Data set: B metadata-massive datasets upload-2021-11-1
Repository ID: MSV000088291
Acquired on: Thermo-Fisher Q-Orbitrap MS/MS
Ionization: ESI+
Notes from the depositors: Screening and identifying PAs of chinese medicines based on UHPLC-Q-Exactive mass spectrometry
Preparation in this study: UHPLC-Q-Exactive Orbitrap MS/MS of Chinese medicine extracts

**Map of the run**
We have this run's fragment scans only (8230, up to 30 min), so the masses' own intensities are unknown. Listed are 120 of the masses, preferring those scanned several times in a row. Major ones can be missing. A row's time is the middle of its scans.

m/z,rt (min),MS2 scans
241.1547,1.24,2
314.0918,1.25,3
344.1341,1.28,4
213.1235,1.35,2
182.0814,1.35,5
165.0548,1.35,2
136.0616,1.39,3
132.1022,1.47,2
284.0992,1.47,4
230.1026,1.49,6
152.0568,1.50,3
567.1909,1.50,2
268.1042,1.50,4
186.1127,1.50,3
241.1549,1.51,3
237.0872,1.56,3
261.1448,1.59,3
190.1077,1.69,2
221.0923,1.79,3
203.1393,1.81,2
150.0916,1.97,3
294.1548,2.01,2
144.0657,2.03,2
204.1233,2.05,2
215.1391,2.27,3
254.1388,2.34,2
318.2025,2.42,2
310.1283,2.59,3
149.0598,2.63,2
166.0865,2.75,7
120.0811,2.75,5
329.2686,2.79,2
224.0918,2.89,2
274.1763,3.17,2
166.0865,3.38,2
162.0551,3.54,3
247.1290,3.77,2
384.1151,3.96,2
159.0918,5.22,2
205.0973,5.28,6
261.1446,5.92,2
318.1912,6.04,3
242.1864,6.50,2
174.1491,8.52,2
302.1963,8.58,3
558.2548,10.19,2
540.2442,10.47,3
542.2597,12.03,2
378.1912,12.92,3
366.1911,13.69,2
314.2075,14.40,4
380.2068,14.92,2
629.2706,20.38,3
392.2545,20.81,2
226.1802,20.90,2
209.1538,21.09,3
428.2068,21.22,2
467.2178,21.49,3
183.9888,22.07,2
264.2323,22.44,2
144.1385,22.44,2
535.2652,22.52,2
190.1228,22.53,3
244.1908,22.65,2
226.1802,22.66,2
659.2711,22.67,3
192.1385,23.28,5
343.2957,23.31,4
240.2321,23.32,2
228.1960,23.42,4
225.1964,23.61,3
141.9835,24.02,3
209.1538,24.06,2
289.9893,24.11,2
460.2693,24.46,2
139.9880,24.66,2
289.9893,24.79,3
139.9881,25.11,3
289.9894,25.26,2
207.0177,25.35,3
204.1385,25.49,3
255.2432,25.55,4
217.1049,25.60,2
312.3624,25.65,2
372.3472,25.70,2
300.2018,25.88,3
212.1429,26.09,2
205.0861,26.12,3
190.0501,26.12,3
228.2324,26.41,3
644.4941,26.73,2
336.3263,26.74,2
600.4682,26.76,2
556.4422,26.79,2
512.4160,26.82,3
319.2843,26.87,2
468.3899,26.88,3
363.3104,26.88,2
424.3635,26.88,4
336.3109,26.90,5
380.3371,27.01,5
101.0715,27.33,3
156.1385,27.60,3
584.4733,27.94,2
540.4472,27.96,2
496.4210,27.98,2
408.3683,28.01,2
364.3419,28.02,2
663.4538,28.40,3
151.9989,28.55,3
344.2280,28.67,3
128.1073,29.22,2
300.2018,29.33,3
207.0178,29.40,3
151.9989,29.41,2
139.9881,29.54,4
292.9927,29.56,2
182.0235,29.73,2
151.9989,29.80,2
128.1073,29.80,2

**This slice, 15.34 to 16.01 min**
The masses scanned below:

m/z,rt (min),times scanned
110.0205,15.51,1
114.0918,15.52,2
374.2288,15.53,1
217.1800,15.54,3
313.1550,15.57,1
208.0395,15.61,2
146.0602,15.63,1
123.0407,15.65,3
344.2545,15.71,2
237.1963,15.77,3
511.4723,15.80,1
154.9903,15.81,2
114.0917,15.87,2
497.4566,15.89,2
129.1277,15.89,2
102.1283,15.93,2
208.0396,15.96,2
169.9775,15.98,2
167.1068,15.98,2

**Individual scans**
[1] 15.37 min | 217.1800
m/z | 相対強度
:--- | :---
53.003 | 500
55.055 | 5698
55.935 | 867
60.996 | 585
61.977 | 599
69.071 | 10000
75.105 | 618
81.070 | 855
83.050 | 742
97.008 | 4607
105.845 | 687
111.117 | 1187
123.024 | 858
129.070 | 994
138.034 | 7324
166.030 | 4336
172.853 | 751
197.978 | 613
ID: Ion C12H25O3+, likely [M+H]+ of C12H24O3; structure open. (p = 0.94).
Annotated peaks:
- m/z 111.117 C8H15+
- m/z 83.050 C5H7O+
- m/z 81.070 C6H9+
- m/z 69.071 C5H9+
- m/z 55.055 C4H7+
- m/z 53.003 C3HO+
Possible structures for C12H24O3 [M+H]+ (probability):
- CC(C)C(=O)OCC(C)(C)C(O)C(C)C, p=0.07
- (1-hydroxy-2,2,4-trimethylpentan-3-yl) 2-methylpropanoate, CC(C)C(=O)OC(C(C)C)C(C)(C)CO, p=0.04
- none of these, p=0.89

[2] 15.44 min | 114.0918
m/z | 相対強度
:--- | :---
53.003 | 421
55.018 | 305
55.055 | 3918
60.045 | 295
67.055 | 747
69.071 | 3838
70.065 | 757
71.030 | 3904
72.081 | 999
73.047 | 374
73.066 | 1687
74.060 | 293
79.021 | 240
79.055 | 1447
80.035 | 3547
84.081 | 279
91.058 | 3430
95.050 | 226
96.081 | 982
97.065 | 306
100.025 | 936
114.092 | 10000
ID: The ion is C6H12NO+. (p = 0.99).
Annotated peaks:
- m/z 114.092 C6H12NO+ precursor
- m/z 97.065 C6H9O+ (NH3 lost)
- m/z 96.081 C6H10N+ (H2O lost)
- m/z 84.081 C5H10N+ (CH2O lost)
- m/z 79.055 C6H7+ (H2O + NH3 lost)
- m/z 74.060 C3H8NO+ (C3H4 lost)
- m/z 73.066 C4H9O+ (C2H3N lost)
- m/z 72.081 C4H10N+ (C2H2O lost)
- m/z 70.065 C4H8N+ (C2H4O lost)
- m/z 69.071 C5H9+ (CH3NO lost)
- m/z 67.055 C5H7+ (CH5NO lost)
- m/z 60.045 C2H6NO+ (C4H6 lost)
- m/z 55.055 C4H7+ (C2H5NO lost)
- m/z 55.018 C3H3O+ (C3H9N lost)
- m/z 53.003 C3HO+

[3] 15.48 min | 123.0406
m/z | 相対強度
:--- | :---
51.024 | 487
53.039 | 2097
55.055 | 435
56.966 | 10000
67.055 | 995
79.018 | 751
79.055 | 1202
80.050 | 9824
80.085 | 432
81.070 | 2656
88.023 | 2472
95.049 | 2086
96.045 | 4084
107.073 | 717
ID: Low-mass fragments fit 67.055 C5H7+, 53.039 C4H5+.

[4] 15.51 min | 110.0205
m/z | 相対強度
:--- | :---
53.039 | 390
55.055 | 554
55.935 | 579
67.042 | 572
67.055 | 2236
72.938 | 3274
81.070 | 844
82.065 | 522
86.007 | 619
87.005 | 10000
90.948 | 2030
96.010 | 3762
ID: Likely inorganic or metal-containing ion. This scan alone may not settle the call. (p = 0.75)

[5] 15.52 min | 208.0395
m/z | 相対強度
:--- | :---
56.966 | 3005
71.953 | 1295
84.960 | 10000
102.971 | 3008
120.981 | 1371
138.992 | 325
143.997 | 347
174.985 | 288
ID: Likely inorganic or metal-containing ion. (p = 0.80)

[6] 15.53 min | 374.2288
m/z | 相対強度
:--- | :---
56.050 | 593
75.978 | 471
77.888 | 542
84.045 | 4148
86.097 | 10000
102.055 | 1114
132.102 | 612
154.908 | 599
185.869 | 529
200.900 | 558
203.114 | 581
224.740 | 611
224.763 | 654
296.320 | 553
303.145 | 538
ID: Ion C17H32N3O6+, likely [M+H]+ of C17H31N3O6; structure open. (p = 0.73).
Annotated peaks:
- m/z 132.102 C6H14NO2+
- m/z 102.055 C4H8NO2+
- m/z 86.097 C5H12N+
- m/z 84.045 C4H6NO+
- m/z 56.050 C3H6N+
Possible structures for C17H31N3O6 [M+H]+ (probability):
- Ile-Glu-Ile, CCC(C)C(N)C(=O)NC(CCC(=O)O)C(=O)NC(C(=O)O)C(C)CC, p=0.13
- Ile-Leu-Glu, CCC(C)C(N)C(=O)NC(CC(C)C)C(=O)NC(CCC(=O)O)C(=O)O, p=0.11
- Leu-Glu-Ile, CCC(C)C(NC(=O)C(CCC(=O)O)NC(=O)C(N)CC(C)C)C(=O)O, p=0.09
- Ile-Glu-Leu, CCC(C)C(N)C(=O)NC(CCC(=O)O)C(=O)NC(CC(C)C)C(=O)O, p=0.09
- Ile-Ile-Glu, CCC(C)C(N)C(=O)NC(C(=O)NC(CCC(=O)O)C(=O)O)C(C)CC, p=0.08
- none of these, p=0.50

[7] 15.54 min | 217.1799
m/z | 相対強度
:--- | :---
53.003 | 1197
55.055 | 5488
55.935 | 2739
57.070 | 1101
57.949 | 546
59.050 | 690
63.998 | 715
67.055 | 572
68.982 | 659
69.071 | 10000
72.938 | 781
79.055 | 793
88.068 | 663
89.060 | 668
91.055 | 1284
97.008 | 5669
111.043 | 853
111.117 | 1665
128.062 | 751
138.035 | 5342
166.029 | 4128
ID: Ion C12H25O3+, likely [M+H]+ of C12H24O3; structure open. (p = 0.94).
Annotated peaks:
- m/z 111.117 C8H15+
- m/z 91.055 C7H7+
- m/z 79.055 C6H7+
- m/z 69.071 C5H9+
- m/z 67.055 C5H7+
- m/z 59.050 C3H7O+
- m/z 57.070 C4H9+
- m/z 55.055 C4H7+
- m/z 53.003 C3HO+
Possible structures for C12H24O3 [M+H]+ (probability):
- CC(C)C(=O)OCC(C)(C)C(O)C(C)C, p=0.07
- (1-hydroxy-2,2,4-trimethylpentan-3-yl) 2-methylpropanoate, CC(C)C(=O)OC(C(C)C)C(C)(C)CO, p=0.04
- none of these, p=0.89

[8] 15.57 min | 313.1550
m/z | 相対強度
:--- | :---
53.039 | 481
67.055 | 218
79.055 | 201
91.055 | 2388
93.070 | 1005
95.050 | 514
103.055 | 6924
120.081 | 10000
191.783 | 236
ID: Putatively Phe-Phe (C18H20N2O3, [M+H]+): NC(Cc1ccccc1)C(=O)NC(Cc1ccccc1)C(=O)O. Belongs to Organic acids and derivatives > Carboxylic acids and derivatives.
Annotated peaks:
- m/z 120.081 C8H10N+ phenylalanine immonium
- m/z 103.055 C8H7+
- m/z 95.050 C6H7O+
- m/z 93.070 C7H9+
- m/z 91.055 C7H7+ benzyl/tropylium

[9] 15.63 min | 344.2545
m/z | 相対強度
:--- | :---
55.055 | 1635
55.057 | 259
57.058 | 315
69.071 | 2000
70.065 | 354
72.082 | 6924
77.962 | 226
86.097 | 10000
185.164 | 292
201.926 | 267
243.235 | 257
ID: Tentatively Val-Leu-Ile, CCC(C)C(NC(=O)C(CC(C)C)NC(=O)C(N)C(C)C)C(=O)O or a related isomer (C17H33N3O4, [M+H]+). (p = 0.51). Likely class: Polypeptides.
Annotated peaks:
- m/z 86.097 C5H12N+
- m/z 72.082 C4H10N+
- m/z 69.071 C5H9+
- m/z 55.055 C4H7+

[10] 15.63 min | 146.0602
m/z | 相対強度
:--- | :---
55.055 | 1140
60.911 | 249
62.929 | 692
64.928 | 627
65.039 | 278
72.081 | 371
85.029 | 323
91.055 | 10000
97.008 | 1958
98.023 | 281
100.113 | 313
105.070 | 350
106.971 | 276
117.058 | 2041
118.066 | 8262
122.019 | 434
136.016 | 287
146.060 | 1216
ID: The ion is C9H8NO+. (p = 1.00).
Annotated peaks:
- m/z 146.060 C9H8NO+ precursor
- m/z 118.066 C8H8N+ (CO lost)
- m/z 117.058 C8H7N+•
- m/z 91.055 C7H7+ (C2HNO lost)

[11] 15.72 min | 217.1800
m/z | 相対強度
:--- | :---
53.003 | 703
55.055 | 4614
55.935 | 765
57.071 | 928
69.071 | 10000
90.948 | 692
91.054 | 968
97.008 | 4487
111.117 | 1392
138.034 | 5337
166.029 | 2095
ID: Ion C12H25O3+, likely [M+H]+ of C12H24O3; structure open. (p = 0.95).
Annotated peaks:
- m/z 111.117 C8H15+
- m/z 91.054 C7H7+
- m/z 69.071 C5H9+
- m/z 57.071 C4H9+
- m/z 55.055 C4H7+
- m/z 53.003 C3HO+
Possible structures for C12H24O3 [M+H]+ (probability):
- CC(C)C(=O)OCC(C)(C)C(O)C(C)C, p=0.07
- (1-hydroxy-2,2,4-trimethylpentan-3-yl) 2-methylpropanoate, CC(C)C(=O)OC(C(C)C)C(C)(C)CO, p=0.04
- none of these, p=0.89

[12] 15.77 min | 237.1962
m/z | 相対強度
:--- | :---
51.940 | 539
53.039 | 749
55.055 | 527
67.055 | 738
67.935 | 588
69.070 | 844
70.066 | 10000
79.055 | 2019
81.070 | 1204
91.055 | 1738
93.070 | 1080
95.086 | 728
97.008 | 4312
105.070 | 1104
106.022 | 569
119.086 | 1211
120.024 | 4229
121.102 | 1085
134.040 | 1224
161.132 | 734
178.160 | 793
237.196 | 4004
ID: Ion formula probably C14H25N2O+. (p = 0.54).
Annotated peaks:
- m/z 237.196 C14H25N2O+ precursor
- m/z 178.160 C12H20N+ (C2H5NO lost)
- m/z 161.132 C12H17+ (C2H8N2O lost)
- m/z 121.102 C9H13+
- m/z 119.086 C9H11+
- m/z 105.070 C8H9+
- m/z 95.086 C7H11+
- m/z 93.070 C7H9+
- m/z 91.055 C7H7+
- m/z 81.070 C6H9+
- m/z 79.055 C6H7+
- m/z 70.066 C4H8N+
- m/z 69.070 C5H9+
- m/z 67.055 C5H7+
- m/z 55.055 C4H7+
- m/z 53.039 C4H5+

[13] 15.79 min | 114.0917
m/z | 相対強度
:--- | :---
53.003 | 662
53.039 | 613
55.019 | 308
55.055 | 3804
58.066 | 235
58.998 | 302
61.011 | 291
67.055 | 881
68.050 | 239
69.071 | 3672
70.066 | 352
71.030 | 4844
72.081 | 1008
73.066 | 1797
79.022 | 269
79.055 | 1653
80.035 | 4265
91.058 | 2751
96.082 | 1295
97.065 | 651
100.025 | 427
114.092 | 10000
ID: The ion is C6H12NO+. (p = 0.99).
Annotated peaks:
- m/z 114.092 C6H12NO+ precursor
- m/z 97.065 C6H9O+ (NH3 lost)
- m/z 96.082 C6H10N+ (H2O lost)
- m/z 79.055 C6H7+ (H2O + NH3 lost)
- m/z 73.066 C4H9O+ (C2H3N lost)
- m/z 72.081 C4H10N+ (C2H2O lost)
- m/z 70.066 C4H8N+ (C2H4O lost)
- m/z 69.071 C5H9+ (CH3NO lost)
- m/z 68.050 C4H6N+ (C2H6O lost)
- m/z 67.055 C5H7+ (CH5NO lost)
- m/z 58.066 C3H8N+ (C3H4O lost)
- m/z 55.055 C4H7+ (C2H5NO lost)
- m/z 55.019 C3H3O+ (C3H9N lost)
- m/z 53.039 C4H5+ (C2H7NO lost)
- m/z 53.003 C3HO+

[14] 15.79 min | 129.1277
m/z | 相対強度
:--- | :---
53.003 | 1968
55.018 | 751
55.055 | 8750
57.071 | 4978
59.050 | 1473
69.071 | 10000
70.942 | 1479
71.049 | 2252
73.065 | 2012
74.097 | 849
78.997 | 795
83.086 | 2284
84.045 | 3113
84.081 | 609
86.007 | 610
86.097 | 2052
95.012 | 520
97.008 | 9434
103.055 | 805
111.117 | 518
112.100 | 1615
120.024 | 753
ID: Losses from the precursor: C2H6O to 83.086, C4H8 to 73.065. Low-mass fragments fit 111.117 C8H15+, 86.097 C5H12N+, 84.081 C5H10N+, 83.086 C6H11+, 74.097 C4H12N+, 73.065 C4H9O+, 71.049 C4H7O+, 59.050 C3H7O+.

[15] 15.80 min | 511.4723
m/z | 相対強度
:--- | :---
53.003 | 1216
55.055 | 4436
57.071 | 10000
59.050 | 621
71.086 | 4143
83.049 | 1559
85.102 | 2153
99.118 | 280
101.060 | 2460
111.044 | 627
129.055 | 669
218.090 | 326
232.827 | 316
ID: Ion formula probably C32H63O4+. (p = 0.75). Likely class: Fatty Acyls.
Annotated peaks:
- m/z 129.055 C6H9O3+
- m/z 111.044 C6H7O2+
- m/z 101.060 C5H9O2+
- m/z 85.102 C6H13+
- m/z 83.049 C5H7O+
- m/z 71.086 C5H11+
- m/z 59.050 C3H7O+
- m/z 57.071 C4H9+
- m/z 55.055 C4H7+
- m/z 53.003 C3HO+

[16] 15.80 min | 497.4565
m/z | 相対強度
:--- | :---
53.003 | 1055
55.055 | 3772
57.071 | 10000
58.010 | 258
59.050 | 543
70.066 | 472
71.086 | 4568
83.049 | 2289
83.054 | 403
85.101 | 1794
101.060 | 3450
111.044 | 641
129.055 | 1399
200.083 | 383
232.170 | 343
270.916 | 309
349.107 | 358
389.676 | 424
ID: Ion formula probably C31H61O4+. (p = 0.81). Likely class: Fatty Acyls.
Annotated peaks:
- m/z 129.055 C6H9O3+
- m/z 111.044 C6H7O2+
- m/z 101.060 C5H9O2+
- m/z 85.101 C6H13+
- m/z 83.049 C5H7O+
- m/z 71.086 C5H11+
- m/z 59.050 C3H7O+
- m/z 57.071 C4H9+
- m/z 55.055 C4H7+
- m/z 53.003 C3HO+

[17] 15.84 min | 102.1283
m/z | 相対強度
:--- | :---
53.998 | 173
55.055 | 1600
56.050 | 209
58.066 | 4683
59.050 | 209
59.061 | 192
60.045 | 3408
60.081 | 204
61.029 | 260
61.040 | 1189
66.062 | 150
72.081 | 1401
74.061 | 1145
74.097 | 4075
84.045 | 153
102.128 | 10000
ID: Losses from the precursor: C2H4 to 74.097.

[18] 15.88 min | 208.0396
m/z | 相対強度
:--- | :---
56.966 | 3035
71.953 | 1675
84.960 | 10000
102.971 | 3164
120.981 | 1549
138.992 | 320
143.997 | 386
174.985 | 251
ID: Likely inorganic or metal-containing ion. (p = 0.80)

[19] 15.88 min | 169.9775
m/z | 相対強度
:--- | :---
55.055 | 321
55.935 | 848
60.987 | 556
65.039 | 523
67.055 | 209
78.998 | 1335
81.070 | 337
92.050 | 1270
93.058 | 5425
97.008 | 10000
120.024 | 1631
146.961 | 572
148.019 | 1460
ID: No confident match or formula.

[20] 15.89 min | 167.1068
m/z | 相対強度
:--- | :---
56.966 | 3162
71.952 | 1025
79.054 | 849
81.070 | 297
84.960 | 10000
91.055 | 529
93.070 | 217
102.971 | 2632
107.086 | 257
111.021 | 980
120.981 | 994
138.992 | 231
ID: Ion formula probably C10H15O2+. The call may need more than this one scan. Some main peaks are unassigned, so the spectrum may be mixed.

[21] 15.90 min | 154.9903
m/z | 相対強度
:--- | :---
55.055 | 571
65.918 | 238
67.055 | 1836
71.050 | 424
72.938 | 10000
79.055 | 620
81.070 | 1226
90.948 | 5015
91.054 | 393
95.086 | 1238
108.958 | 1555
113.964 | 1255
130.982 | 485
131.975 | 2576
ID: Reads as iron adduct ion (FeC4H7N2O+). (p = 0.95)

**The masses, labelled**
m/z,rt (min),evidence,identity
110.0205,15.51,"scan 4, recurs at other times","probably an inorganic or metal-containing ion (perhaps background, or a peak's tail)"
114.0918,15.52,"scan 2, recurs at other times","C6H12NO+ (perhaps background, or a peak's tail)"
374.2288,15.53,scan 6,probably C17H31N3O6 [M+H]+
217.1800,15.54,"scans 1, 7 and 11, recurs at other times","probably C12H24O3 [M+H]+ (perhaps background, or a peak's tail)"
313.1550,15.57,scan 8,"putatively Phe-Phe, C18H20N2O3 [M+H]+"
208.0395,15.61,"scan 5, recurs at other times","probably an inorganic or metal-containing ion (perhaps background, or a peak's tail)"
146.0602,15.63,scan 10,C9H8NO+
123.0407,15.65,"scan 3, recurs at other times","unknown (perhaps background, or a peak's tail)"
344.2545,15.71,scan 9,"tentatively Val-Leu-Ile or an isomer, C17H33N3O4 [M+H]+"
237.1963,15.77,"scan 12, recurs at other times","tentatively C14H25N2O+ (perhaps background, or a peak's tail)"
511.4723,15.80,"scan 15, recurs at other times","tentatively C32H63O4+ (perhaps background, or a peak's tail)"
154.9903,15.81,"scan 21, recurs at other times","probably an iron adduct ion (perhaps background, or a peak's tail)"
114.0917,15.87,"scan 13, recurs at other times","C6H12NO+ (perhaps background, or a peak's tail)"
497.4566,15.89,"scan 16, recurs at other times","tentatively C31H61O4+ (perhaps background, or a peak's tail)"
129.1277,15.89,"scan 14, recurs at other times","unknown (perhaps background, or a peak's tail)"
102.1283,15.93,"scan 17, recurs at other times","unknown (perhaps background, or a peak's tail)"
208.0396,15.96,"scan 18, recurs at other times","probably an inorganic or metal-containing ion (perhaps background, or a peak's tail)"
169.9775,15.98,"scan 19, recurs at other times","unknown (perhaps background, or a peak's tail)"
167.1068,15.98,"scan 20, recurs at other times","tentatively C10H15O2+ (the spectrum may be mixed) (perhaps background, or a peak's tail)"